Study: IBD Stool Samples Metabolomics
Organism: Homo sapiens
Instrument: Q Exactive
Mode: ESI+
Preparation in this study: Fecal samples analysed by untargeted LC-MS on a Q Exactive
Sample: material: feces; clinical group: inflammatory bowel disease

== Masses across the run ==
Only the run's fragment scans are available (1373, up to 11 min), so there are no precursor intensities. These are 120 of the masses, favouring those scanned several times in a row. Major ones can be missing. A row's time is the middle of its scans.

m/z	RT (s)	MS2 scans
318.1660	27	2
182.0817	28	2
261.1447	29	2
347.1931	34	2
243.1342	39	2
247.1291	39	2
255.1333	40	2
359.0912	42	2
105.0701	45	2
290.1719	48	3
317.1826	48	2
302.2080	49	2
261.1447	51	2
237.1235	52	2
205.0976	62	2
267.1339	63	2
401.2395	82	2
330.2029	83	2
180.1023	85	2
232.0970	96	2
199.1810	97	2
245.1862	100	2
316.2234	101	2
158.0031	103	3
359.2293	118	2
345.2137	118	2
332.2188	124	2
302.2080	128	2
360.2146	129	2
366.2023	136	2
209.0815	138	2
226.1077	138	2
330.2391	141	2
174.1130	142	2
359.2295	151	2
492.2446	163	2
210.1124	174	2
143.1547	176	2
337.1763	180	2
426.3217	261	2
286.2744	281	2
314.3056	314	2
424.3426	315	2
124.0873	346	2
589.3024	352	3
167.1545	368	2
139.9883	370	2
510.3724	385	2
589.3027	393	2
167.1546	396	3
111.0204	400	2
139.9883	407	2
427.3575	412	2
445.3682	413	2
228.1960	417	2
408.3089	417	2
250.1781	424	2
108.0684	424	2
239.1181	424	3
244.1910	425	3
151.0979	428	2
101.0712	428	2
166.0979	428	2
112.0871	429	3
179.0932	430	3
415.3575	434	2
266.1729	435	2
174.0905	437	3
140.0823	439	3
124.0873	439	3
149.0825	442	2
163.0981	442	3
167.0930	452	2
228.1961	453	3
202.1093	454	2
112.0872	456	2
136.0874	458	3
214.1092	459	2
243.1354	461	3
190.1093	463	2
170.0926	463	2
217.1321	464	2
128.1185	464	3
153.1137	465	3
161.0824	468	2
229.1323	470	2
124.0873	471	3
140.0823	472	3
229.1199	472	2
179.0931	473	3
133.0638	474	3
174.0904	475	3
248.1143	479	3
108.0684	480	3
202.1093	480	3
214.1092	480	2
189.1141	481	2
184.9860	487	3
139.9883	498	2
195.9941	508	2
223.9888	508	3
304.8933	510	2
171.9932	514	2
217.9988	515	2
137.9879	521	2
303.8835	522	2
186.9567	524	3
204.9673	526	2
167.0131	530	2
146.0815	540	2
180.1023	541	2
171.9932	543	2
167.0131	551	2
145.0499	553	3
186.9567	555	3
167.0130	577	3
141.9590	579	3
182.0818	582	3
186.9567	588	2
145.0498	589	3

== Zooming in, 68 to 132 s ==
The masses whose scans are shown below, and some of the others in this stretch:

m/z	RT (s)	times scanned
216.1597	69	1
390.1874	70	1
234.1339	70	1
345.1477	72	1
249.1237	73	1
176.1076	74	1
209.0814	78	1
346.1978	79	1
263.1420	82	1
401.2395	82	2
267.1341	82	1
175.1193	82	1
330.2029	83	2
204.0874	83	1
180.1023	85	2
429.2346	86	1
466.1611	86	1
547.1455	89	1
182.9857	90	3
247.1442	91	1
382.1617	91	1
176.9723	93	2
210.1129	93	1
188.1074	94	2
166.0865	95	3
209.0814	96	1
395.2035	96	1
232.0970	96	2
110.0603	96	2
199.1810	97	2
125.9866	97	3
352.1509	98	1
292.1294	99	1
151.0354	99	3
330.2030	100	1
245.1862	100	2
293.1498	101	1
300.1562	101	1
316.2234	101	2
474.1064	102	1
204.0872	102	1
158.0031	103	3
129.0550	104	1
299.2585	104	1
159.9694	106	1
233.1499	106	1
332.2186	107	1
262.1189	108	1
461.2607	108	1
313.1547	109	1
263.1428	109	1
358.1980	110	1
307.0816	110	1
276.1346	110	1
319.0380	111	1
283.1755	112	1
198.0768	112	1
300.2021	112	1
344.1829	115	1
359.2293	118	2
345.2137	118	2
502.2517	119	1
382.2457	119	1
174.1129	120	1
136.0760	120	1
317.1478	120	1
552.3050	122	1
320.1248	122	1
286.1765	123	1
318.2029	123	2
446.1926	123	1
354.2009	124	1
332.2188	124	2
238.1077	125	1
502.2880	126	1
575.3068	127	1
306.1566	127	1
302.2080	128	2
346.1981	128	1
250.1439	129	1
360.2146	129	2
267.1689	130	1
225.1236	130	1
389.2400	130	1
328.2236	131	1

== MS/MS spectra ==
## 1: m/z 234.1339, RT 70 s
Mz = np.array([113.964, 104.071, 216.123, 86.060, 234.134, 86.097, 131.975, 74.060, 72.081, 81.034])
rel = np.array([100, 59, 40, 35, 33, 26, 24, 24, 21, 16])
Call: Composition C10H20NO5+; not identified further. Confidence 0.98.
Annotated peaks: m/z 72.081 C4H10N+; m/z 74.060 C3H8NO+; m/z 81.034 C5H5O+; m/z 86.060 C4H8NO+; m/z 86.097 C5H12N+; m/z 104.071 C4H10NO2+; m/z 216.123 C10H18NO4+ (loss of H2O); m/z 234.134 C10H20NO5+ precursor

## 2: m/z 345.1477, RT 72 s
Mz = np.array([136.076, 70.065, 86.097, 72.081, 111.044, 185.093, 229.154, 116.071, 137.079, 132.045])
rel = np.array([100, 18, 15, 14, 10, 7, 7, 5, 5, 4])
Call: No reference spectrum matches. Tentative formulas, best first: C15H25N2O5S+ 0.08. Small ions: 136.076 C8H10NO+, 111.044 C6H7O2+, 86.097 C5H12N+, 72.081 C4H10N+, 70.065 C4H8N+. Often a marker: 136.076 (tyrosine immonium), 70.065 (proline immonium); isomers are possible.

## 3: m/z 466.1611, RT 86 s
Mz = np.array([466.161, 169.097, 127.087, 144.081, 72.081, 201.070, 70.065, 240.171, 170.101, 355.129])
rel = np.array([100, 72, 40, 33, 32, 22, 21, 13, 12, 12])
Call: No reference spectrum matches. Tentative formulas, best first: C24H24N3O7+ 0.59. If right, neutral C24H23N3O7, [M+H]+. If C24H24N3O7+: fragments: 355.129 C19H19N2O5+, 201.070 C16H9+, 169.097 C8H13N2O2+, 144.081 C10H10N+, 127.087 C6H11N2O+, 72.081 C4H10N+, 70.065 C4H8N+.

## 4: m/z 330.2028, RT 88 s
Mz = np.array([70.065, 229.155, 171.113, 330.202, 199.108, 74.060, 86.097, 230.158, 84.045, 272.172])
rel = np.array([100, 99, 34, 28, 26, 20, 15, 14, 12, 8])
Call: C15H28N3O5+; most likely C15H27N3O5 as [M+H]+. No structure assigned. Confidence 0.98. Class: Carboxylic acids and derivatives.
Annotated peaks: m/z 70.065 C4H8N+; m/z 74.060 C3H8NO+; m/z 84.045 C4H6NO+; m/z 86.097 C5H12N+; m/z 171.113 C8H15N2O2+; m/z 199.108 C9H15N2O3+; m/z 229.155 C11H21N2O3+; m/z 330.202 C15H28N3O5+ precursor
Possible structures for C15H27N3O5 [M+H]+ (probability): Thr-Pro-Ile, CCC(C)C(NC(=O)C1CCCN1C(=O)C(N)C(C)O)C(=O)O, p=27%; Thr-Pro-Leu, CC(C)CC(NC(=O)C1CCCN1C(=O)C(N)C(C)O)C(=O)O, p=15%; something else, p=58%

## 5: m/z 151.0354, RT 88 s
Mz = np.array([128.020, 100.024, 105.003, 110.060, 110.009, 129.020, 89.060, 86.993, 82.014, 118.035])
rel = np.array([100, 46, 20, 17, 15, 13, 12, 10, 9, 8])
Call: Likely magnesium adduct ion: MgC5H7N2O2+. Confidence 0.79.

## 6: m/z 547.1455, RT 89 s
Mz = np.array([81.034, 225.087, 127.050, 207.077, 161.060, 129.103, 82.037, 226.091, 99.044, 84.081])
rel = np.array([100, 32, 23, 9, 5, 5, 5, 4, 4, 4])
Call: [M+H]+ of C20H27N4O12P; best candidate, uncertain: Cc1cn(C2CC(O)C(COP(=O)(O)OC3CC(n4cc(C)c(=O)[nH]c4=O)OC3CO)O2)c(=O)[nH]c1=O. Confidence 0.52.
Annotated peaks: m/z 81.034 C5H5O+; m/z 99.044 C5H7O2+; m/z 127.050 C5H7N2O2+; m/z 129.103 C6H13N2O+; m/z 161.060 C10H9O2+; m/z 225.087 C10H13N2O4+

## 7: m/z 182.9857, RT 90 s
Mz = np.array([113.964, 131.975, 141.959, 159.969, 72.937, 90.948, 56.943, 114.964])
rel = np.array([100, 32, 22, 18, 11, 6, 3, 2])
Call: Reads as inorganic or metal-containing ion. Confidence 0.80.

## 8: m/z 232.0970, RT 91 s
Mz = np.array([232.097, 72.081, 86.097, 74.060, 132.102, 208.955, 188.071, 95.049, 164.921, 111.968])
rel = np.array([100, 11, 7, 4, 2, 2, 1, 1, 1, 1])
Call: Tentative composition C13H14NO3+. A better scan would help confirm this.

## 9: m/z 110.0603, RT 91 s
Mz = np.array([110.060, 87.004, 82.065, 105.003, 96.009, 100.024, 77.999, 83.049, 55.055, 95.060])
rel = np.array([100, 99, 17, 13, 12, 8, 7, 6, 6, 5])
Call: Tentative composition C6H8NO+. A better scan would help confirm this. Much of the strong signal is not assigned to this ion.

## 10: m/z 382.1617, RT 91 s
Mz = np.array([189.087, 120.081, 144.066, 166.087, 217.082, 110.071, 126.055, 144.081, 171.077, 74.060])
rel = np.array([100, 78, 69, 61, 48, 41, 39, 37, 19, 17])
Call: [M+H]+ of C17H23N3O7; a weak lead is Ser-Glu-Phe, NC(CO)C(=O)NC(CCC(=O)O)C(=O)NC(Cc1ccccc1)C(=O)O or something close to it. Confidence 0.70.
Annotated peaks: m/z 74.060 C3H8NO+; m/z 110.071 C5H8N3+; m/z 120.081 C8H10N+; m/z 126.055 C6H8NO2+; m/z 144.066 C6H10NO3+; m/z 144.081 C10H10N+; m/z 166.087 C9H12NO2+; m/z 171.077 C7H11N2O3+; m/z 189.087 C7H13N2O4+; m/z 217.082 C8H13N2O5+

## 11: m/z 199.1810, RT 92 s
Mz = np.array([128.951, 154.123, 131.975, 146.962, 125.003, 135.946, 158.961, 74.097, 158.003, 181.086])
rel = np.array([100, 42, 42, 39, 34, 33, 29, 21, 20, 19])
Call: Tentative composition C11H23N2O+. Possibly formed in the source. Much of the strong signal is not assigned to this ion.

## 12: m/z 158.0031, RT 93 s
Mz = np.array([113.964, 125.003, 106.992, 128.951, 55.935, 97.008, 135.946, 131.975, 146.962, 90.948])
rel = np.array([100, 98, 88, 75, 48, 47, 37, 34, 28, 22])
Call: Reads as inorganic or metal-containing ion. Confidence 0.80.

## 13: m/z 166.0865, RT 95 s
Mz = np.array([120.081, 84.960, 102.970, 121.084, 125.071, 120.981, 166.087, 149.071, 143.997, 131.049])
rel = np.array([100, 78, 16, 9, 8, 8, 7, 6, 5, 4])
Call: [M+H]+ of C9H11NO2, probably Phenylalanine, NC(Cc1ccccc1)C(=O)O. Confidence 0.81.
Annotated peaks: m/z 120.081 C8H10N+ phenylalanine immonium; m/z 166.087 C9H12NO2+ precursor
Possible structures for C9H11NO2 [M+H]+ (probability): Phenylalanine, NC(Cc1ccccc1)C(=O)O, p=81%; something else, p=19%

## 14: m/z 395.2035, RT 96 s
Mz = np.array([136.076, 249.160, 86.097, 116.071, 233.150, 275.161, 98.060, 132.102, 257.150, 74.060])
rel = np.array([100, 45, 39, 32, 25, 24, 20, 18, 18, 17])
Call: Tentative composition C16H31N2O9+. Confidence 0.54.
Annotated peaks: m/z 74.060 C3H8NO+; m/z 86.097 C5H12N+; m/z 98.060 C5H8NO+; m/z 116.071 C5H10NO2+; m/z 132.102 C6H14NO2+; m/z 136.076 C8H10NO+; m/z 233.150 C10H21N2O4+; m/z 249.160 C14H21N2O2+; m/z 257.150 C12H21N2O4+; m/z 275.161 C12H23N2O5+

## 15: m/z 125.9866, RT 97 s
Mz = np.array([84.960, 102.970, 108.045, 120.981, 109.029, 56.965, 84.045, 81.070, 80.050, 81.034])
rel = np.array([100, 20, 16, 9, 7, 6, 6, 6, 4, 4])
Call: Likely calcium adduct ion: CaC3H4NO2+. Confidence 0.65.

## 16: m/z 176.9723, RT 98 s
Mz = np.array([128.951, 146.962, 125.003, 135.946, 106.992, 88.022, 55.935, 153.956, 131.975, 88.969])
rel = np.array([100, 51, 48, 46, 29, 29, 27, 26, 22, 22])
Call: Reads as inorganic or metal-containing ion. Confidence 0.80.

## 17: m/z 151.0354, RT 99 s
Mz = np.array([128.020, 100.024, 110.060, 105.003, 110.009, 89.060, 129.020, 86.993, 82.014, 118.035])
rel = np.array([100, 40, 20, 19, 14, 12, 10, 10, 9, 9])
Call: Likely magnesium adduct ion: MgC5H7N2O2+. A better scan would help confirm this. Confidence 0.77.

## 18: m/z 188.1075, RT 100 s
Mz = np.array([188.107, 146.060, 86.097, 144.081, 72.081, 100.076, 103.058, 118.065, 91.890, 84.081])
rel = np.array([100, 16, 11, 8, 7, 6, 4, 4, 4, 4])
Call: C12H14NO+; most likely C12H13NO as [M+H]+. No structure assigned. A better scan would help confirm this. Confidence 0.70.
Annotated peaks: m/z 72.081 C4H10N+; m/z 84.081 C5H10N+; m/z 100.076 C5H10NO+ (loss of C7H4); m/z 118.065 C8H8N+ (loss of C4H6O); m/z 144.081 C10H10N+ (loss of C2H4O); m/z 146.060 C9H8NO+ (loss of C3H6); m/z 188.107 C12H14NO+ precursor

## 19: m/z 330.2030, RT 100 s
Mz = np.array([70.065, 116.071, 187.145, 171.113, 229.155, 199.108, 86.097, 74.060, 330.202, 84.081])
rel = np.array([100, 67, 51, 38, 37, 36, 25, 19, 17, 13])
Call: C15H28N3O5+; most likely C15H27N3O5 as [M+H]+. No structure assigned. Confidence 0.95. Class: Carboxylic acids and derivatives.
Annotated peaks: m/z 70.065 C4H8N+; m/z 74.060 C3H8NO+; m/z 84.081 C5H10N+; m/z 86.097 C5H12N+; m/z 116.071 C5H10NO2+; m/z 171.113 C8H15N2O2+; m/z 187.145 C9H19N2O2+; m/z 199.108 C9H15N2O3+; m/z 229.155 C11H21N2O3+; m/z 330.202 C15H28N3O5+ precursor
Possible structures for C15H27N3O5 [M+H]+ (probability): Thr-Ile-Pro, CCC(C)C(NC(=O)C(N)C(C)O)C(=O)N1CCCC1C(=O)O, p=18%; Thr-Pro-Ile, CCC(C)C(NC(=O)C1CCCN1C(=O)C(N)C(C)O)C(=O)O, p=4%; something else, p=78%

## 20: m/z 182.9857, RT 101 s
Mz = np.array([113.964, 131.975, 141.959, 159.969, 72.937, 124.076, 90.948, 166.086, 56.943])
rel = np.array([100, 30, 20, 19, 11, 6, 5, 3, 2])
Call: Reads as inorganic or metal-containing ion. Confidence 0.80.

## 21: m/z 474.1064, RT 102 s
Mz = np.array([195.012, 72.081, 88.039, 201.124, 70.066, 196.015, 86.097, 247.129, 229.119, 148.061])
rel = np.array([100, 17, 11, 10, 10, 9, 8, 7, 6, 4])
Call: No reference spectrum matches. Formula: undetermined. Small ions: 88.039 C3H6NO2+, 86.097 C5H12N+, 72.081 C4H10N+, 70.066 C4H8N+.

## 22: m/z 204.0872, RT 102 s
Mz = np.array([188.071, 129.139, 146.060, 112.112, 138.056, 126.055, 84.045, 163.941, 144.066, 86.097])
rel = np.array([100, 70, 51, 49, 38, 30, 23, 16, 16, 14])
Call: Tentative composition C8H14NO5+. A better scan would help confirm this. Much of the strong signal is not assigned to this ion.

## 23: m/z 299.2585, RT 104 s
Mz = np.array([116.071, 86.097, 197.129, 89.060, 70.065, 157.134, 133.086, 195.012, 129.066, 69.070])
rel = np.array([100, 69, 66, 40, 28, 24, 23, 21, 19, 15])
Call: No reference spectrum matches. Formula: undetermined. Small ions: 133.086 C6H13O3+, 89.060 C4H9O2+, 86.097 C5H12N+, 70.065 C4H8N+, 69.070 C5H9+. Often a marker: 133.086 (polyethylene glycol unit), 89.060 (polyethylene glycol unit), 86.097 (leucine or isoleucine immonium); isomers are possible.

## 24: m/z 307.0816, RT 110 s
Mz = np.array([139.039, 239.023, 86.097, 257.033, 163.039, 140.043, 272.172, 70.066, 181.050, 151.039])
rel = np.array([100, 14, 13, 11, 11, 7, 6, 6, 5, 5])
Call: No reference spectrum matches. Formula: undetermined. Small ions: 139.039 C7H7O3+, 86.097 C5H12N+, 70.066 C4H8N+.

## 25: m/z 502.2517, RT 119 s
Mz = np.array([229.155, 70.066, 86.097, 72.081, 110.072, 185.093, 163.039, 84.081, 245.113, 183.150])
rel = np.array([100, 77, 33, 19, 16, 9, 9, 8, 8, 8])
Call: Tentative composition C21H36N5O9+. Confidence 0.52.
Annotated peaks: m/z 70.066 C4H8N+; m/z 72.081 C4H10N+; m/z 84.081 C5H10N+; m/z 86.097 C5H12N+; m/z 110.072 C5H8N3+; m/z 163.039 C9H7O3+; m/z 183.150 C10H19N2O+; m/z 185.093 C8H13N2O3+; m/z 229.155 C11H21N2O3+; m/z 245.113 C10H17N2O5+

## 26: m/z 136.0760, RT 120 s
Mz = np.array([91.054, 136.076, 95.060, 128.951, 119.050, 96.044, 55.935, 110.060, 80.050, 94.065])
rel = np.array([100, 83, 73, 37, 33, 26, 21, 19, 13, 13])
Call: Composition C8H10NO+; not identified further. Confidence 1.00.
Annotated peaks: m/z 80.050 C5H6N+ (loss of C3H4O); m/z 91.054 C7H7+ (loss of CH3NO); m/z 94.065 C6H8N+ (loss of C2H2O); m/z 96.044 C5H6NO+ (loss of C3H4); m/z 110.060 C6H8NO+ (loss of C2H2); m/z 119.050 C8H7O+ (loss of NH3); m/z 136.076 C8H10NO+ precursor

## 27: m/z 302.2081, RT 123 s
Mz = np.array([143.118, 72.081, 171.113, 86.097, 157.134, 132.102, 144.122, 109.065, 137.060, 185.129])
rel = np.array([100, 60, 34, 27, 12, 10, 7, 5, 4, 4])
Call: C14H28N3O4+; most likely C14H27N3O4 as [M+H]+. No structure assigned. Confidence 0.99.
Annotated peaks: m/z 72.081 C4H10N+; m/z 86.097 C5H12N+; m/z 109.065 C7H9O+; m/z 132.102 C6H14NO2+; m/z 137.060 C8H9O2+; m/z 143.118 C7H15N2O+; m/z 157.134 C8H17N2O+; m/z 171.113 C8H15N2O2+; m/z 185.129 C9H17N2O2+
Possible structures for C14H27N3O4 [M+H]+ (probability): Ala-Val-Ile, CCC(C)C(NC(=O)C(NC(=O)C(C)N)C(C)C)C(=O)O, p=18%; Ala-Val-Leu, CC(C)CC(NC(=O)C(NC(=O)C(C)N)C(C)C)C(=O)O, p=12%; something else, p=70%

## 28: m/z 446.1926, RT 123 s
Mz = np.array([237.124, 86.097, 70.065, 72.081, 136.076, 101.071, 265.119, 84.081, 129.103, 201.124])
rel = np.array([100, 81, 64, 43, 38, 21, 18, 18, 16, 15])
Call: Tentative composition C22H28N3O7+. Confidence 0.56.
Annotated peaks: m/z 70.065 C4H8N+; m/z 72.081 C4H10N+; m/z 84.081 C5H10N+; m/z 86.097 C5H12N+; m/z 101.071 C4H9N2O+; m/z 129.103 C6H13N2O+; m/z 136.076 C8H10NO+; m/z 201.124 C9H17N2O3+; m/z 237.124 C12H17N2O3+; m/z 265.119 C13H17N2O4+
Possible structures for C22H27N3O7 [M+H]+ (probability): Thr-Tyr-Tyr, CC(O)C(N)C(=O)NC(Cc1ccc(O)cc1)C(=O)NC(Cc1ccc(O)cc1)C(=O)O, p=21%; something else, p=79%

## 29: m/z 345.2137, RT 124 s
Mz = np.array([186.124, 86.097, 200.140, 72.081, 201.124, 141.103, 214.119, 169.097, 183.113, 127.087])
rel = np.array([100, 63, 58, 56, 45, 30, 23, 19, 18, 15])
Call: C15H29N4O5+; most likely C15H28N4O5 as [M+H]+. No structure assigned. Confidence 1.00.
Annotated peaks: m/z 72.081 C4H10N+; m/z 86.097 C5H12N+; m/z 127.087 C6H11N2O+; m/z 141.103 C7H13N2O+; m/z 169.097 C8H13N2O2+; m/z 183.113 C9H15N2O2+; m/z 186.124 C8H16N3O2+; m/z 200.140 C9H18N3O2+; m/z 201.124 C9H17N2O3+; m/z 214.119 C9H16N3O3+

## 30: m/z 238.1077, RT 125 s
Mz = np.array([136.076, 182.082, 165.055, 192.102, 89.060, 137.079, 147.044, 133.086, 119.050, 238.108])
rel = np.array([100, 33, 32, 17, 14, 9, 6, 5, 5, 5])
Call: C12H15NO4, [M+H]+, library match (level 2). SMILES CCC(=O)NC(Cc1ccc(O)cc1)C(=O)O No standard was run, so an isomer is possible.
Annotated peaks: m/z 89.060 C4H9O2+; m/z 119.050 C8H7O+; m/z 133.086 C6H13O3+; m/z 136.076 C8H10NO+ tyrosine immonium; m/z 147.044 C9H7O2+ (loss of C3H9NO2); m/z 165.055 C9H9O3+ (loss of C3H7NO); m/z 182.082 C9H12NO3+ (loss of C3H4O); m/z 192.102 C11H14NO2+ (loss of CH2O2); m/z 238.108 C12H16NO4+ precursor

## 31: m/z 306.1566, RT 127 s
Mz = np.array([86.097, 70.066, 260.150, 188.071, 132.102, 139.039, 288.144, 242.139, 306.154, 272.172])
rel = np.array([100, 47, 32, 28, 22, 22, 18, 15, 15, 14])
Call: Tentative composition C14H20N5O3+. Confidence 0.58.
Annotated peaks: m/z 70.066 C4H8N+; m/z 86.097 C5H12N+; m/z 132.102 C6H14NO2+; m/z 139.039 C7H7O3+; m/z 188.071 C11H10NO2+; m/z 242.139 C10H18N4O3+•; m/z 306.154 C14H20N5O3+ precursor

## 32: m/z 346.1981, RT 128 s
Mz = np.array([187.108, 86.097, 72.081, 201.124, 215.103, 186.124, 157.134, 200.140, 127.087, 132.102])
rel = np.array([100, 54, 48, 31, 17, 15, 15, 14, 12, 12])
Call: C15H28N3O6+; most likely C15H27N3O6 as [M+H]+. No structure assigned. Confidence 0.96. Class: Polypeptides.
Annotated peaks: m/z 72.081 C4H10N+; m/z 86.097 C5H12N+; m/z 127.087 C6H11N2O+; m/z 132.102 C6H14NO2+; m/z 157.134 C8H17N2O+; m/z 186.124 C8H16N3O2+; m/z 187.108 C8H15N2O3+; m/z 200.140 C9H18N3O2+; m/z 201.124 C9H17N2O3+; m/z 215.103 C9H15N2O4+
Possible structures for C15H27N3O6 [M+H]+ (probability): Val-Asp-Ile, CCC(C)C(NC(=O)C(CC(=O)O)NC(=O)C(N)C(C)C)C(=O)O, p=9%; Val-Asp-Leu, CC(C)CC(NC(=O)C(CC(=O)O)NC(=O)C(N)C(C)C)C(=O)O, p=7%; something else, p=84%

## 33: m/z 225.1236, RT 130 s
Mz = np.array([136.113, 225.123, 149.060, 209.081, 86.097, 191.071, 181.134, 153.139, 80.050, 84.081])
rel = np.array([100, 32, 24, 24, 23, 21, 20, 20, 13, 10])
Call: Composition C11H17N2O3+; not identified further. Confidence 1.00.
Annotated peaks: m/z 80.050 C5H6N+; m/z 84.081 C5H10N+; m/z 86.097 C5H12N+; m/z 136.113 C9H14N+ (loss of C2H3NO3); m/z 149.060 C9H9O2+ (loss of C2H8N2O); m/z 153.139 C9H17N2+ (loss of C2O3); m/z 181.134 C10H17N2O+ (loss of CO2); m/z 225.123 C11H17N2O3+ precursor

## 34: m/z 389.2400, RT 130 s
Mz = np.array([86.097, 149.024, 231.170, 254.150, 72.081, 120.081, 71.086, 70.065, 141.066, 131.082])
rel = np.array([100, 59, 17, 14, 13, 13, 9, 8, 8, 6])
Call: C17H33N4O6+; most likely C17H32N4O6 as [M+H]+. No structure assigned. Confidence 0.96.
Annotated peaks: m/z 70.065 C4H8N+; m/z 71.086 C5H11+; m/z 72.081 C4H10N+; m/z 86.097 C5H12N+; m/z 120.081 C8H10N+; m/z 131.082 C5H11N2O2+; m/z 141.066 C6H9N2O2+; m/z 149.024 C8H5O3+; m/z 231.170 C11H23N2O3+; m/z 254.150 C12H20N3O3+

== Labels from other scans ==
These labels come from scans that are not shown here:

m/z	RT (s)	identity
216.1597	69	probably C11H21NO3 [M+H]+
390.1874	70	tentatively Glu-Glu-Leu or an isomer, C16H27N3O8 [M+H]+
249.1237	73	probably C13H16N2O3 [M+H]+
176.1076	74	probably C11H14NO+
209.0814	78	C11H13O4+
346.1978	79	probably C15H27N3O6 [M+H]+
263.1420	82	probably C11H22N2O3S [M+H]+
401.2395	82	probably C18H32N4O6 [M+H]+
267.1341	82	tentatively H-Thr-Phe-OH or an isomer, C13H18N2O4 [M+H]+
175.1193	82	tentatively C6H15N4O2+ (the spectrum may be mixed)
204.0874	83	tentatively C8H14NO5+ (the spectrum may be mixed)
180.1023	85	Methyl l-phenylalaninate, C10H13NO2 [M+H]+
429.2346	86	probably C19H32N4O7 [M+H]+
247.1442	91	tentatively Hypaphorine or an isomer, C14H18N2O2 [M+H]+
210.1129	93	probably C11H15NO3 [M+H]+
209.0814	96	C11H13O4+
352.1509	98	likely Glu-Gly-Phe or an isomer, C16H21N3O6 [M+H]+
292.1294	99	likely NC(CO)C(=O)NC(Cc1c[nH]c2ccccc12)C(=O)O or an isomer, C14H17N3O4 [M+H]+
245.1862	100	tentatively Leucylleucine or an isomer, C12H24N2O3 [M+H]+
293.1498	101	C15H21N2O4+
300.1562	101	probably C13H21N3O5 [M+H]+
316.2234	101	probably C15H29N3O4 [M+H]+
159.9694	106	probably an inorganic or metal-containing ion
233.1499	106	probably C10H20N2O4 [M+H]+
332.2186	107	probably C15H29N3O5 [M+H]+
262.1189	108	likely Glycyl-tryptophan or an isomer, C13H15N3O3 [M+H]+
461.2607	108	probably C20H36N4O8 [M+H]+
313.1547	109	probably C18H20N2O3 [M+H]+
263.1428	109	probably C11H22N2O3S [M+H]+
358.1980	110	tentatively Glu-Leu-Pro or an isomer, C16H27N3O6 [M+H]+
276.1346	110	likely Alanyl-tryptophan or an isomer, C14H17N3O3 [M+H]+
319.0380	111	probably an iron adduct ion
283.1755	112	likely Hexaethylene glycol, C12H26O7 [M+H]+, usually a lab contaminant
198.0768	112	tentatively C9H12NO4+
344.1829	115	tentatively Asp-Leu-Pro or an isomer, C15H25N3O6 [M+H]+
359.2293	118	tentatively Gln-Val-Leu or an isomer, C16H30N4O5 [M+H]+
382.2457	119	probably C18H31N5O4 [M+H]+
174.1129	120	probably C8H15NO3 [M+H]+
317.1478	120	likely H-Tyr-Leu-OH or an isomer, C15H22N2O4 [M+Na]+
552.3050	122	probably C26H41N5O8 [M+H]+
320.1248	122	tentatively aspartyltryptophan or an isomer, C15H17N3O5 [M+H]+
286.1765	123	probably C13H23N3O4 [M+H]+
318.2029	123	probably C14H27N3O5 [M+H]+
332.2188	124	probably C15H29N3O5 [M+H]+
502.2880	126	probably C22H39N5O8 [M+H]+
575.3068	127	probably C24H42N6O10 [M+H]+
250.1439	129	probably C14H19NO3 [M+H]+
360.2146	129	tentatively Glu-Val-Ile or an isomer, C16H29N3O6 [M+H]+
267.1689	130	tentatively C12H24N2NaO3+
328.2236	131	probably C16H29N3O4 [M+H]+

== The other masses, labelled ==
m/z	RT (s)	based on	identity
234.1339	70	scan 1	C10H20NO5+
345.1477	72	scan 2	unassigned
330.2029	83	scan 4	probably C15H27N3O5 [M+H]+
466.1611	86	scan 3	unassigned
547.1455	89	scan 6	tentatively Cc1cn(C2CC(O)C(COP(=O)(O)OC3CC(n4cc(C)c(=O)[nH]c4=O)OC3CO)O2)c(=O)[nH]c1=O, C20H27N4O12P [M+H]+
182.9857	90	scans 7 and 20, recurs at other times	probably an inorganic or metal-containing ion (perhaps background, or a peak's tail)
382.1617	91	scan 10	tentatively Ser-Glu-Phe or an isomer, C17H23N3O7 [M+H]+
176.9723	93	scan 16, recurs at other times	probably an inorganic or metal-containing ion (perhaps background, or a peak's tail)
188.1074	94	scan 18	probably C12H13NO [M+H]+
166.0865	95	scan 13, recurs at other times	likely Phenylalanine, C9H11NO2 [M+H]+ (perhaps background, or a peak's tail)
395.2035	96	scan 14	tentatively C16H31N2O9+
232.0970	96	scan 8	tentatively C13H14NO3+
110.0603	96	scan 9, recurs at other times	tentatively C6H8NO+ (the spectrum may be mixed) (perhaps background, or a peak's tail)
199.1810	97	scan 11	tentatively C11H23N2O+ (the spectrum may be mixed)
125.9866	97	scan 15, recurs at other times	probably a calcium adduct ion (perhaps background, or a peak's tail)
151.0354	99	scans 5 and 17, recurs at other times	probably a magnesium adduct ion (perhaps background, or a peak's tail)
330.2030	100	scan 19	probably C15H27N3O5 [M+H]+
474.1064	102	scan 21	unassigned
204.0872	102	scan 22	tentatively C8H14NO5+ (the spectrum may be mixed)
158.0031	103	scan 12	probably an inorganic or metal-containing ion
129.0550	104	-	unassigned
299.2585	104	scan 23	unassigned
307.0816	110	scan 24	unassigned
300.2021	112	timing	probably [M+NH4]+ of the molecule that gives 283.1755 (likely Hexaethylene glycol), usually a lab contaminant
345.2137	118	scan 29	probably C15H28N4O5 [M+H]+
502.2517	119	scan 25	tentatively C21H36N5O9+
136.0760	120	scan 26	C8H10NO+
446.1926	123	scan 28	tentatively C22H28N3O7+
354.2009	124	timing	probably [M+Na]+ of the molecule that gives 332.2188 (C15H29N3O5)
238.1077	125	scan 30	putatively CCC(=O)NC(Cc1ccc(O)cc1)C(=O)O, C12H15NO4 [M+H]+
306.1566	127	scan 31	tentatively C14H20N5O3+
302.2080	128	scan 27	probably C14H27N3O4 [M+H]+
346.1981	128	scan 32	probably C15H27N3O6 [M+H]+
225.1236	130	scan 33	C11H17N2O3+
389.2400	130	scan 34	probably C17H32N4O6 [M+H]+

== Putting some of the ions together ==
- At 112 s, 2 masses probably come from one molecule, likely Hexaethylene glycol (C12H26O7), usually a lab contaminant: 283.1755 [M+H]+ and 300.2021 [M+NH4]+.
- At 124 s, 2 masses probably come from one molecule, C15H29N3O5: 332.2188 [M+H]+ and 354.2009 [M+Na]+.